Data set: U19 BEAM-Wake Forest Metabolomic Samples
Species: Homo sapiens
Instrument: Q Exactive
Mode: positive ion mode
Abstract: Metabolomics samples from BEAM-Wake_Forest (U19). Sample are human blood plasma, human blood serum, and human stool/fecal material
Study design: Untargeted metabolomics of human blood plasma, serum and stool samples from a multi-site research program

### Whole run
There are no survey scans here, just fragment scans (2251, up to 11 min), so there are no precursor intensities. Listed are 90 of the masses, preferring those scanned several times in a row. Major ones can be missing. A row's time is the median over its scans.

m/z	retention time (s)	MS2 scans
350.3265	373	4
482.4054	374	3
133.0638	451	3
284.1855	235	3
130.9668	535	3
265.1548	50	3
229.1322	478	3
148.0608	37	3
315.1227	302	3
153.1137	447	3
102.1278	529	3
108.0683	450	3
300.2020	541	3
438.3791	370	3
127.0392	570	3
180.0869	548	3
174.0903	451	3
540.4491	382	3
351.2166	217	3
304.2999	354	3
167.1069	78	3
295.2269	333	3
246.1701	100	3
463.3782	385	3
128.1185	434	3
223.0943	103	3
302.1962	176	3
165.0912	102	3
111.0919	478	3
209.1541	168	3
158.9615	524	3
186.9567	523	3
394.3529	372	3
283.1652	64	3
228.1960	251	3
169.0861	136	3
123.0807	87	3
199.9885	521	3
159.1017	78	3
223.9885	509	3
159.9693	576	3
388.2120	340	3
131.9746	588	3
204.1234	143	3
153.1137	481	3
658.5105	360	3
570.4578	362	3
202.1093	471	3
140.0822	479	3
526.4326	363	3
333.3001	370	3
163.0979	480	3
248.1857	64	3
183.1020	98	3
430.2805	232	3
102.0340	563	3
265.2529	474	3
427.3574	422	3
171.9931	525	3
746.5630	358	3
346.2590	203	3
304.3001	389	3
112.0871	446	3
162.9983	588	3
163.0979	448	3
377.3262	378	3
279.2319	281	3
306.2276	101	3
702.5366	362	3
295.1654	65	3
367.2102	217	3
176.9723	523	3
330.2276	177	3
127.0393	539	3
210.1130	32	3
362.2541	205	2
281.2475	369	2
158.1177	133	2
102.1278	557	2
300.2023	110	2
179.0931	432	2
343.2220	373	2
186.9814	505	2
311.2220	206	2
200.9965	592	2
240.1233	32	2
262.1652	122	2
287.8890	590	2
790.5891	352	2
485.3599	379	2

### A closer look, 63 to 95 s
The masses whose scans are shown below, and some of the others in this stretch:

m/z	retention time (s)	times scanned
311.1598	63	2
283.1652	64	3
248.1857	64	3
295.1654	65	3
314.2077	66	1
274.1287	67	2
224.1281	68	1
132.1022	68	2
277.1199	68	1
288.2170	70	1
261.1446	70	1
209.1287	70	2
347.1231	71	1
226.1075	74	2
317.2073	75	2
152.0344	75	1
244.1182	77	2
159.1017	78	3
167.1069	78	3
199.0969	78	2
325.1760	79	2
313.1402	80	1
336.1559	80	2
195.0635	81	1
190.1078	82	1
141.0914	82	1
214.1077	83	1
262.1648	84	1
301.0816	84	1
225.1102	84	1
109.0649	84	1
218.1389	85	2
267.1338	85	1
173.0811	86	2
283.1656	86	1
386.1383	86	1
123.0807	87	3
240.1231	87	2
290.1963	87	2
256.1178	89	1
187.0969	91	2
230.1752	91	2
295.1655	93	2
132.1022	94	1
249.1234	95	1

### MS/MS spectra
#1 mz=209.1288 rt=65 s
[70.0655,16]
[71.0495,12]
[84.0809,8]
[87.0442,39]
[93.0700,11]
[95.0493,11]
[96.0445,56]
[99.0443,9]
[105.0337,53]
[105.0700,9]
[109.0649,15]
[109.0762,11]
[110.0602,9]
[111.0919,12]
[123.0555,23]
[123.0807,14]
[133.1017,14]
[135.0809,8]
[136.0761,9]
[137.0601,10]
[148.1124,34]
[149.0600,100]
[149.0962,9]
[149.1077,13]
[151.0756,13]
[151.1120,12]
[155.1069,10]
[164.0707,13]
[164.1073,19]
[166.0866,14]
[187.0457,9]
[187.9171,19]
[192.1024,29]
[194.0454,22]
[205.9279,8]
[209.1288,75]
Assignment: Ion formula probably C11H17N2O2+.
Annotated peaks:
  70.0655 C4H8N+
  71.0495 C4H7O+
  84.0809 C5H10N+
  87.0442 C4H7O2+
  93.0700 C7H9+
  95.0493 C6H7O+
  96.0445 C5H6NO+
  99.0443 C5H7O2+
  105.0337 C7H5O+
  105.0700 C8H9+
  109.0649 C7H9O+
  109.0762 C6H9N2+
  110.0602 C6H8NO+
  111.0919 C6H11N2+
  123.0555 C6H7N2O+
  123.0807 C8H11O+
  133.1017 C10H13+
  135.0809 C9H11O+
  136.0761 C8H10NO+
  137.0601 C8H9O2+
  148.1124 C10H14N+
  149.0600 C9H9O2+
  149.0962 C10H13O+
  149.1077 C9H13N2+
  151.0756 C9H11O2+
  151.1120 C10H15O+
  155.1069 C9H15O2+
  164.0707 C9H10NO2+
  164.1073 C10H14NO+
  166.0866 C9H12NO2+
  192.1024 C11H14NO2+
  209.1288 C11H17N2O2+ precursor

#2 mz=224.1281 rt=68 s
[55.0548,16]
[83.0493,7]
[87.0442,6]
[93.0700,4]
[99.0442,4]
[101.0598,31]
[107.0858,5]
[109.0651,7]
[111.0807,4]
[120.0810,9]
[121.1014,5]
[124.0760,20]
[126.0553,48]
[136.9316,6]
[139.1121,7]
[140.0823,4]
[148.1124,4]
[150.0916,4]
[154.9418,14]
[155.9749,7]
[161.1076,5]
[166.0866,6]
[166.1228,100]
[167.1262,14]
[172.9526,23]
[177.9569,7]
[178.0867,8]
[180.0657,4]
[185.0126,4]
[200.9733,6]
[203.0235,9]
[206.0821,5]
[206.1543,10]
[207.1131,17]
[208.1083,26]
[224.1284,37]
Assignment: Ion formula probably C12H18NO3+.
Annotated peaks:
  55.0548 C4H7+
  83.0493 C5H7O+
  87.0442 C4H7O2+
  93.0700 C7H9+
  99.0442 C5H7O2+
  101.0598 C5H9O2+
  107.0858 C8H11+
  109.0651 C7H9O+
  111.0807 C7H11O+
  120.0810 C8H10N+
  121.1014 C9H13+
  124.0760 C7H10NO+
  126.0553 C6H8NO2+
  139.1121 C9H15O+
  148.1124 C10H14N+
  150.0916 C9H12NO+
  166.0866 C9H12NO2+
  166.1228 C10H16NO+
  178.0867 C10H12NO2+
  180.0657 C9H10NO3+
  224.1284 C12H18NO3+ precursor

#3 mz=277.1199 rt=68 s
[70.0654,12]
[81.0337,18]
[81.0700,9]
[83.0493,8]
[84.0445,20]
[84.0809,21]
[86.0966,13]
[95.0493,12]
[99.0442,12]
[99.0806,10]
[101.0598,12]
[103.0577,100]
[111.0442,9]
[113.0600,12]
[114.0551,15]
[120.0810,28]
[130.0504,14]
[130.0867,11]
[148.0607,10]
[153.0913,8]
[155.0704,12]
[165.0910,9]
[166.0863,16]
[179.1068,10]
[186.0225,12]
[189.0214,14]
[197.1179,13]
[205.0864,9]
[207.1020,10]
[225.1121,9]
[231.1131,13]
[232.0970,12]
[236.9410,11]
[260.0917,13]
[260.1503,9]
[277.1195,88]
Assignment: Low-mass fragments fit 155.0704 C8H11O3+, 153.0913 C9H13O2+, 148.0607 C5H10NO4+, 130.0867 C6H12NO2+, 130.0504 C5H8NO3+, 120.0810 C8H10N+, 114.0551 C5H8NO2+, 113.0600 C6H9O2+, 111.0442 C6H7O2+, 101.0598 C5H9O2+, 99.0806 C6H11O+, 99.0442 C5H7O2+, 95.0493 C6H7O+, 86.0966 C5H12N+, 84.0809 C5H10N+, 84.0445 C4H6NO+, 83.0493 C5H7O+, 81.0700 C6H9+, 81.0337 C5H5O+, 70.0654 C4H8N+. Possible markers: 120.0810 (phenylalanine immonium), 84.0809 (lysine or pipecolate immonium), 84.0445 (glutamate or glutamine fragment). Formula: undetermined. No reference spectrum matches.

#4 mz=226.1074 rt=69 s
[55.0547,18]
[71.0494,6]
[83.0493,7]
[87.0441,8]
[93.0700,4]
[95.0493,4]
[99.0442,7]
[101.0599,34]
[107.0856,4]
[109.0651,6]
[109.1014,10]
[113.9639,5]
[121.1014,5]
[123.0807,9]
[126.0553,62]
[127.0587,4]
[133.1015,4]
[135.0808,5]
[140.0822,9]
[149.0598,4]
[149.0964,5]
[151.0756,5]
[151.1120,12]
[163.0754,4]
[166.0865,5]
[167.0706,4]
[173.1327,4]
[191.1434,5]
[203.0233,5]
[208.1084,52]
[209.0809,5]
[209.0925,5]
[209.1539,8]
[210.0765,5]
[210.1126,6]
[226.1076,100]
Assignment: Likely formula C11H15NO4 ([M+H]+, ion C11H16NO4+).
Annotated peaks:
  55.0547 C4H7+
  71.0494 C4H7O+
  83.0493 C5H7O+
  87.0441 C4H7O2+
  93.0700 C7H9+
  95.0493 C6H7O+
  99.0442 C5H7O2+
  101.0599 C5H9O2+
  107.0856 C8H11+
  109.0651 C7H9O+
  109.1014 C8H13+
  121.1014 C9H13+
  123.0807 C8H11O+
  126.0553 C6H8NO2+
  133.1015 C10H13+
  135.0808 C9H11O+
  149.0598 C9H9O2+
  149.0964 C10H13O+
  151.0756 C9H11O2+
  151.1120 C10H15O+
  163.0754 C10H11O2+
  166.0865 C9H12NO2+
  167.0706 C9H11O3+
  209.0809 C11H13O4+
  210.0765 C10H12NO4+
  226.1076 C11H16NO4+ precursor

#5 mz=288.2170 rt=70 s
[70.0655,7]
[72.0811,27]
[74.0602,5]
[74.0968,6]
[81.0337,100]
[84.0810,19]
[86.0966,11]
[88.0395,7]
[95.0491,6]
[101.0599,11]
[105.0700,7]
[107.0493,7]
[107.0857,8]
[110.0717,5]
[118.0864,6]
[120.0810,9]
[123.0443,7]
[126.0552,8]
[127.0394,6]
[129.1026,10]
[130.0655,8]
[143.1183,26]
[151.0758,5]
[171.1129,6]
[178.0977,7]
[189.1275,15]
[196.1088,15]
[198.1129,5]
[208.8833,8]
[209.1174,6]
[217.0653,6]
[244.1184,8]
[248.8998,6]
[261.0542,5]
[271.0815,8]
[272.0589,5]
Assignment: Ion formula probably C15H30NO4+.
Annotated peaks:
  70.0655 C4H8N+
  72.0811 C4H10N+
  74.0602 C3H8NO+
  74.0968 C4H12N+
  81.0337 C5H5O+
  84.0810 C5H10N+
  86.0966 C5H12N+
  88.0395 C3H6NO2+
  95.0491 C6H7O+
  101.0599 C5H9O2+
  105.0700 C8H9+
  107.0493 C7H7O+
  107.0857 C8H11+
  118.0864 C5H12NO2+
  120.0810 C8H10N+
  123.0443 C7H7O2+
  126.0552 C6H8NO2+
  127.0394 C6H7O3+
  130.0655 C9H8N+
  151.0758 C9H11O2+
  189.1275 C13H17O+

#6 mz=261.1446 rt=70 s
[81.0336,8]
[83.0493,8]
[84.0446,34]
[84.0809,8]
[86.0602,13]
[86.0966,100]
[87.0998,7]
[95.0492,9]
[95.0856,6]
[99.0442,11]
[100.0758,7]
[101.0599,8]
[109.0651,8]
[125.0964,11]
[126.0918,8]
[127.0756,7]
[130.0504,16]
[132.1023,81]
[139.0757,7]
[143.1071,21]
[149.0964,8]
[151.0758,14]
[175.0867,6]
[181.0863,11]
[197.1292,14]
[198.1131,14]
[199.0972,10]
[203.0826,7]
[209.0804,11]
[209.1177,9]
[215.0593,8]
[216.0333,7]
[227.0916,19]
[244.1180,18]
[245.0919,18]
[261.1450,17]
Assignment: Likely gamma-Glutamylleucine, CC(C)CC(NC(=O)CCC(N)C(=O)O)C(=O)O or a close isomer (C11H20N2O5, [M+H]+). Class: Carboxylic acids and derivatives.
Ranked candidates for C11H20N2O5 [M+H]+:
  gamma-Glutamylleucine, CC(C)CC(NC(=O)CCC(N)C(=O)O)C(=O)O, p=0.35
  gamma-Glu-Ile, CCC(C)C(NC(=O)CCC(N)C(=O)O)C(=O)O, p=0.14
  2-[[(4S)-4-amino-4-carboxybutanoyl]amino]hexanoic acid, CCCCC(NC(=O)CCC(N)C(=O)O)C(=O)O, p=0.03
  something else, p=0.48
Annotated peaks:
  81.0336 C5H5O+
  83.0493 C5H7O+
  84.0446 C4H6NO+
  84.0809 C5H10N+
  86.0602 C4H8NO+
  86.0966 C5H12N+
  95.0492 C6H7O+
  95.0856 C7H11+
  99.0442 C5H7O2+
  100.0758 C5H10NO+
  101.0599 C5H9O2+
  109.0651 C7H9O+
  125.0964 C8H13O+
  126.0918 C7H12NO+
  127.0756 C7H11O2+
  130.0504 C5H8NO3+
  132.1023 C6H14NO2+
  139.0757 C8H11O2+
  143.1071 C8H15O2+
  149.0964 C10H13O+
  151.0758 C9H11O2+
  175.0867 C10H11N2O+
  181.0863 C10H13O3+
  197.1292 C10H17N2O2+
  198.1131 C10H16NO3+
  199.0972 C10H15O4+
  244.1180 C11H18NO5+
  261.1450 C11H21N2O5+ precursor

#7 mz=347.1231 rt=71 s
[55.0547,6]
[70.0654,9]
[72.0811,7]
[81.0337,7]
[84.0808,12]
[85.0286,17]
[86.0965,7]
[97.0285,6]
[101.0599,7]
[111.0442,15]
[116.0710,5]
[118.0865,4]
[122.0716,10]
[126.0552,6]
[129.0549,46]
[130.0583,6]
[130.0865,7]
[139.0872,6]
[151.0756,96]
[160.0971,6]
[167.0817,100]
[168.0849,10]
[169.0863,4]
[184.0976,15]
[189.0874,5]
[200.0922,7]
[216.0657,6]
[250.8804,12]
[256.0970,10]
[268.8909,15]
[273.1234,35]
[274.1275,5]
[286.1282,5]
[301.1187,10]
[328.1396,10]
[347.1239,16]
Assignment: Likely formula C17H18N2O6 ([M+H]+, ion C17H19N2O6+).
Annotated peaks:
  55.0547 C4H7+
  70.0654 C4H8N+
  72.0811 C4H10N+
  81.0337 C5H5O+
  84.0808 C5H10N+
  85.0286 C4H5O2+
  86.0965 C5H12N+
  97.0285 C5H5O2+
  101.0599 C5H9O2+
  111.0442 C6H7O2+
  116.0710 C5H10NO2+
  118.0865 C5H12NO2+
  126.0552 C6H8NO2+
  129.0549 C6H9O3+
  130.0865 C6H12NO2+
  139.0872 C7H11N2O+
  151.0756 C9H11O2+
  160.0971 C7H14NO3+
  167.0817 C8H11N2O2+
  184.0976 C9H14NO3+
  189.0874 C7H13N2O4+
  200.0922 C9H14NO4+
  216.0657 C12H10NO3+
  256.0970 C15H14NO3+
  273.1234 C15H17N2O3+
  301.1187 C16H17N2O4+
  347.1239 C17H19N2O6+ precursor

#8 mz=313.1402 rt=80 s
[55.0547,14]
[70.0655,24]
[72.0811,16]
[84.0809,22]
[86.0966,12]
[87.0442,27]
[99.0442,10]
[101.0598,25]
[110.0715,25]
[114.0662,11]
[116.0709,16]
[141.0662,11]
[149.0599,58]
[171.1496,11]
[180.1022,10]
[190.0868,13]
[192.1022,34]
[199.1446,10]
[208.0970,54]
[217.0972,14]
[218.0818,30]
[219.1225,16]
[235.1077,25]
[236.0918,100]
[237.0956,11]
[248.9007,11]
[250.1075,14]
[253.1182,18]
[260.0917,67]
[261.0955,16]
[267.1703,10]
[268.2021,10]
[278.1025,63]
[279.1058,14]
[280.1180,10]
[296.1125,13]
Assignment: Likely formula C14H17NO6 ([M+NH4]+, ion C14H21N2O6+).
Annotated peaks:
  55.0547 C4H7+
  70.0655 C4H8N+
  72.0811 C4H10N+
  84.0809 C5H10N+
  86.0966 C5H12N+
  87.0442 C4H7O2+
  99.0442 C5H7O2+
  101.0598 C5H9O2+
  116.0709 C5H10NO2+
  141.0662 C6H9N2O2+
  149.0599 C9H9O2+
  180.1022 C10H14NO2+
  190.0868 C11H12NO2+
  192.1022 C11H14NO2+
  199.1446 C10H19N2O2+
  208.0970 C11H14NO3+
  217.0972 C12H13N2O2+
  218.0818 C12H12NO3+
  219.1225 C10H19O5+
  235.1077 C12H15N2O3+
  236.0918 C12H14NO4+
  250.1075 C13H16NO4+
  253.1182 C12H17N2O4+
  260.0917 C14H14NO4+
  278.1025 C14H16NO5+
  296.1125 C14H18NO6+

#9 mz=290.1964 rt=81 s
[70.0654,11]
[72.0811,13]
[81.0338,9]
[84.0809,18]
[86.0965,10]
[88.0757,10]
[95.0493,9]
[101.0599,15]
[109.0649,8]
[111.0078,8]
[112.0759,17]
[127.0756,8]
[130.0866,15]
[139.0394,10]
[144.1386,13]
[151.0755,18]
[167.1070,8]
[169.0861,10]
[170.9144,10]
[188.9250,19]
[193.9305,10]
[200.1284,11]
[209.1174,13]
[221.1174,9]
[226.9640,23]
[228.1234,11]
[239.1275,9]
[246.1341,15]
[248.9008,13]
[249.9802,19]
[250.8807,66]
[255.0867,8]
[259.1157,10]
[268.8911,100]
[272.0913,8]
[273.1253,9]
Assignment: Ion formula probably C14H28NO5+. This scan alone may not settle the call.

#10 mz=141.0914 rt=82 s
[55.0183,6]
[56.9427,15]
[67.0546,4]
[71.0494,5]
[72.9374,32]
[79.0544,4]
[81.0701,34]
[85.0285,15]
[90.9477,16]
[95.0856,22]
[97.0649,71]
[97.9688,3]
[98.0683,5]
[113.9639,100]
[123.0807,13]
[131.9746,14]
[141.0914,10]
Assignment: Composition C8H13O2+; not identified further. Some main peaks are unassigned, so the spectrum may be mixed.

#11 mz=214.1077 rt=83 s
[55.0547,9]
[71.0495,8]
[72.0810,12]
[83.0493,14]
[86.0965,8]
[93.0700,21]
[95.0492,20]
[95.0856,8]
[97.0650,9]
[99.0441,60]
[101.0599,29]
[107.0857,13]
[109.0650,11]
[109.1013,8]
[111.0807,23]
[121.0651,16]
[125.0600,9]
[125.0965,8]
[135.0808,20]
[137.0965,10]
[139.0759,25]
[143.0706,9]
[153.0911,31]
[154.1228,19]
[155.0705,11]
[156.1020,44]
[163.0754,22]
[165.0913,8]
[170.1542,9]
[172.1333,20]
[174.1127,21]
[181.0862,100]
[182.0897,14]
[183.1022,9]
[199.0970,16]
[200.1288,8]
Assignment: Ion formula probably C10H16NO4+.
Annotated peaks:
  55.0547 C4H7+
  71.0495 C4H7O+
  72.0810 C4H10N+
  83.0493 C5H7O+
  86.0965 C5H12N+
  93.0700 C7H9+
  95.0492 C6H7O+
  95.0856 C7H11+
  97.0650 C6H9O+
  99.0441 C5H7O2+
  101.0599 C5H9O2+
  107.0857 C8H11+
  109.0650 C7H9O+
  109.1013 C8H13+
  111.0807 C7H11O+
  121.0651 C8H9O+
  125.0600 C7H9O2+
  125.0965 C8H13O+
  135.0808 C9H11O+
  137.0965 C9H13O+
  139.0759 C8H11O2+
  143.0706 C7H11O3+
  153.0911 C9H13O2+
  155.0705 C8H11O3+
  156.1020 C8H14NO2+

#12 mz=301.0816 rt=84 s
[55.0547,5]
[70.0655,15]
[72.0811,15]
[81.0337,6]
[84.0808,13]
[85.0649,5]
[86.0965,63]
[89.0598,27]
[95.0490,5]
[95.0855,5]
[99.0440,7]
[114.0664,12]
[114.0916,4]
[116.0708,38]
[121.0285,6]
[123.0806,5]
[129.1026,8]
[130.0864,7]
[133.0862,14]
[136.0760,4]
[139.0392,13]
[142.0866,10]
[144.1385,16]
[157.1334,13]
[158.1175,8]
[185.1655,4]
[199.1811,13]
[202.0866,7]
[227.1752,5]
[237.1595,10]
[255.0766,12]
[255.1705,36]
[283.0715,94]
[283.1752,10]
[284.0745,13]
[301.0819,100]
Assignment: Likely formula C15H12N2O5 ([M+H]+, ion C15H13N2O5+).

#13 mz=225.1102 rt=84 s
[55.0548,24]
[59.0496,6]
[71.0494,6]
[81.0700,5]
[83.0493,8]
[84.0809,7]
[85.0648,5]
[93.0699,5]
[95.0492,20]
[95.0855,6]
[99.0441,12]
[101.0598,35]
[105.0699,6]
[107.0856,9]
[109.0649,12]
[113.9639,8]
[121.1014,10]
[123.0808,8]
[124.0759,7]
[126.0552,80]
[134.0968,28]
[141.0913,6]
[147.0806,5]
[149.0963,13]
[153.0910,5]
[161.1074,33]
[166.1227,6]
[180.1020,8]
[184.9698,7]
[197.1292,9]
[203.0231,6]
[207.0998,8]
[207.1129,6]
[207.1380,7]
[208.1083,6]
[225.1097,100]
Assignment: Composition C10H18NaO4+; not identified further. This scan alone may not settle the call.

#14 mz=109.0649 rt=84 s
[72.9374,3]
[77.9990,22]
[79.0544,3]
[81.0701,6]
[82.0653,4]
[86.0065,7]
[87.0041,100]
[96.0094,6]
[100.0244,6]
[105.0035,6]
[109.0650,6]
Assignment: Composition C7H9O+; not identified further. This ion alone may not settle the call. Some main peaks are unassigned, so the spectrum may be mixed.

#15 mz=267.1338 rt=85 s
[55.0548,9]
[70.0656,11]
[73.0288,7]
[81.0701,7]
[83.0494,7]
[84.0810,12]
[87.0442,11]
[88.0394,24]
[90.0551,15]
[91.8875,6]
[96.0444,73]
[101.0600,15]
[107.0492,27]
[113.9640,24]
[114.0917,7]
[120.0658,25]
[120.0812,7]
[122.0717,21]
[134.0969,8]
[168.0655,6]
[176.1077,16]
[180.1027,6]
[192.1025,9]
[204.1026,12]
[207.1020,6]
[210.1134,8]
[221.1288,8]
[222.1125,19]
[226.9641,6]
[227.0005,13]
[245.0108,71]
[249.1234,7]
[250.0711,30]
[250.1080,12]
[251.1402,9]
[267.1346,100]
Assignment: Likely formula C13H18N2O4 ([M+H]+, ion C13H19N2O4+). This scan alone may not settle the call.
Annotated peaks:
  55.0548 C4H7+
  70.0656 C4H8N+
  73.0288 C3H5O2+
  81.0701 C6H9+
  83.0494 C5H7O+
  84.0810 C5H10N+
  87.0442 C4H7O2+
  88.0394 C3H6NO2+
  90.0551 C3H8NO2+
  96.0444 C5H6NO+
  101.0600 C5H9O2+
  107.0492 C7H7O+
  114.0917 C6H12NO+
  120.0658 C4H10NO3+
  120.0812 C8H10N+
  134.0969 C9H12N+
  168.0655 C8H10NO3+
  176.1077 C11H14NO+
  180.1027 C10H14NO2+
  192.1025 C11H14NO2+
  204.1026 C12H14NO2+
  207.1020 C12H15O3+
  210.1134 C11H16NO3+
  221.1288 C12H17N2O2+
  222.1125 C12H16NO3+
  249.1234 C13H17N2O3+
  250.1080 C13H16NO4+
  267.1346 C13H19N2O4+ precursor

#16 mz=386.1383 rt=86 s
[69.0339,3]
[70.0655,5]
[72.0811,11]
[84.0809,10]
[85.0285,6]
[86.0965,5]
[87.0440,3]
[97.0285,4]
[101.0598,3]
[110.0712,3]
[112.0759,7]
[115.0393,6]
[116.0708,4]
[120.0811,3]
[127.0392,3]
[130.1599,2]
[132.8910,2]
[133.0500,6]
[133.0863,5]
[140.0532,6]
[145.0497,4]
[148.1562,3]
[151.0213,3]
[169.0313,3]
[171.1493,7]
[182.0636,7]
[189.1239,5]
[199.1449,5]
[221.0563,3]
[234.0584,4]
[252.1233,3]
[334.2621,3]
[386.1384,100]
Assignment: Ion formula probably C16H24N3O6S+.
Annotated peaks:
  69.0339 C4H5O+
  70.0655 C4H8N+
  72.0811 C4H10N+
  84.0809 C5H10N+
  85.0285 C4H5O2+
  86.0965 C5H12N+
  87.0440 C4H7O2+
  97.0285 C5H5O2+
  101.0598 C5H9O2+
  110.0712 C5H8N3+
  112.0759 C6H10NO+
  115.0393 C5H7O3+
  116.0708 C5H10NO2+
  120.0811 C8H10N+
  127.0392 C6H7O3+
  130.1599 C8H20N+
  133.0500 C5H9O4+
  133.0863 C6H13O3+
  140.0532 C7H10NS+
  145.0497 C6H9O4+
  151.0213 C8H7OS+
  169.0313 C8H9O2S+
  171.1493 C9H19N2O+
  182.0636 C9H12NOS+
  189.1239 C8H17N2O3+
  199.1449 C10H19N2O2+
  221.0563 C10H9N2O4+
  234.0584 C12H12NO2S+
  252.1233 C13H18NO4+
  386.1384 C16H24N3O6S+ precursor

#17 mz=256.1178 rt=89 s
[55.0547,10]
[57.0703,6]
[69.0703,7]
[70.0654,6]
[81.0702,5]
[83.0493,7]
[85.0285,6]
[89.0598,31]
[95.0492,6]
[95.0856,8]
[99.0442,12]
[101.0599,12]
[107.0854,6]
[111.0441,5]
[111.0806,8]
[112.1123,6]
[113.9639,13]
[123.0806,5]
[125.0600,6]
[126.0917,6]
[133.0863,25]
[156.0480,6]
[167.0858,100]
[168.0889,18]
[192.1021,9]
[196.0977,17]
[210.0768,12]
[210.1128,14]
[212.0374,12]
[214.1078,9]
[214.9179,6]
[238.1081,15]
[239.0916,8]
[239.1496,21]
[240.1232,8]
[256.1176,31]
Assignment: Composition C12H18NO5+; not identified further. This ion alone may not settle the call.

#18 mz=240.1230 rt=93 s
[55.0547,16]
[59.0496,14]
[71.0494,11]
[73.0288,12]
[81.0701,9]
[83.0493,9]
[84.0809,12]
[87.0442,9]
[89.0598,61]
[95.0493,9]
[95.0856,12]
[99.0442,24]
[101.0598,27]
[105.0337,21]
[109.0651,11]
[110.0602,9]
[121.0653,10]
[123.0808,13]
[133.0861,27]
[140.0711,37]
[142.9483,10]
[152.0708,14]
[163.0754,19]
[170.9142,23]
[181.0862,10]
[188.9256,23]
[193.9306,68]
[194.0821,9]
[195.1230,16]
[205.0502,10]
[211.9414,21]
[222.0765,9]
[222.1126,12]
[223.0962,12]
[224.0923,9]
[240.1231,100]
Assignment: Composition C12H18NO4+; not identified further.
Annotated peaks:
  55.0547 C4H7+
  59.0496 C3H7O+
  71.0494 C4H7O+
  73.0288 C3H5O2+
  81.0701 C6H9+
  83.0493 C5H7O+
  84.0809 C5H10N+
  87.0442 C4H7O2+
  89.0598 C4H9O2+
  95.0493 C6H7O+
  95.0856 C7H11+
  99.0442 C5H7O2+
  101.0598 C5H9O2+
  105.0337 C7H5O+
  109.0651 C7H9O+
  110.0602 C6H8NO+
  121.0653 C8H9O+
  123.0808 C8H11O+
  133.0861 C6H13O3+
  140.0711 C7H10NO2+
  152.0708 C8H10NO2+
  163.0754 C10H11O2+
  181.0862 C10H13O3+
  194.0821 C10H12NO3+
  222.1126 C12H16NO3+
  223.0962 C12H15O4+
  224.0923 C11H14NO4+
  240.1231 C12H18NO4+ precursor

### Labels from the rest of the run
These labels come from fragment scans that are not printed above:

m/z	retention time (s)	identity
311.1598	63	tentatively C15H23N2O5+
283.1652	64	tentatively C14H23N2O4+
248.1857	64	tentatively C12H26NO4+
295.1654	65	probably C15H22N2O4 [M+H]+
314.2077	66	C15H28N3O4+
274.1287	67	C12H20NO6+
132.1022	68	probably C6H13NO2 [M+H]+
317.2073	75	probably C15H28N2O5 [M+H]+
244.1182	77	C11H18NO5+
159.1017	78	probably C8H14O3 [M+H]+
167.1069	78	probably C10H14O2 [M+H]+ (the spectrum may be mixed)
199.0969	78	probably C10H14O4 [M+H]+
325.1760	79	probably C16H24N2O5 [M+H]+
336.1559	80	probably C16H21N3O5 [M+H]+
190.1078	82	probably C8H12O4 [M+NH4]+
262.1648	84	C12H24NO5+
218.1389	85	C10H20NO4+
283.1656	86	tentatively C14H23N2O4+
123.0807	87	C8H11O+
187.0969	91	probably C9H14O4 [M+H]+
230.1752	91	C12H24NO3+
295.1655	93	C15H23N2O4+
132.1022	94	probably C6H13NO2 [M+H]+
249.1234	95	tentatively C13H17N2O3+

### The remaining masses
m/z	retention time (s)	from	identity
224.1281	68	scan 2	tentatively C12H18NO3+
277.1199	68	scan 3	unknown
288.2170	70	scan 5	tentatively C15H30NO4+
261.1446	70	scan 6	likely gamma-Glutamylleucine or an isomer, C11H20N2O5 [M+H]+
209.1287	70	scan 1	tentatively C11H17N2O2+
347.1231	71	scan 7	probably C17H18N2O6 [M+H]+
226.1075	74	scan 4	probably C11H15NO4 [M+H]+
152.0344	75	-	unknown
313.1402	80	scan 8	probably C14H17NO6 [M+NH4]+
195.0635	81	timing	probably [M+Na]+ of the molecule that gives 190.1078 (C8H12O4)
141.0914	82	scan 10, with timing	probably [M+H-H2O]+ of the molecule that gives 159.1017 (C8H14O3)
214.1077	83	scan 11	tentatively C10H16NO4+
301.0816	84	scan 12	probably C15H12N2O5 [M+H]+
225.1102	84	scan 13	probably C10H18NaO4+
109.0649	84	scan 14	probably C7H9O+ (the spectrum may be mixed)
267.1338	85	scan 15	probably C13H18N2O4 [M+H]+
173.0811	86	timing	probably [M+H]+ of the molecule that gives 190.1078 (C8H12O4)
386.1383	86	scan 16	tentatively C16H24N3O6S+
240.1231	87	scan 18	C12H18NO4+
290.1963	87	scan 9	tentatively C14H28NO5+
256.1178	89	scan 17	probably C12H18NO5+

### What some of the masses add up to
- At 78 s, 2 masses probably come from one molecule, C8H14O3: 159.1017 [M+H]+ and 141.0914 [M+H-H2O]+.
- At 82 s, 3 masses probably come from one molecule, C8H12O4: 190.1078 [M+NH4]+, 173.0811 [M+H]+ and 195.0635 [M+Na]+.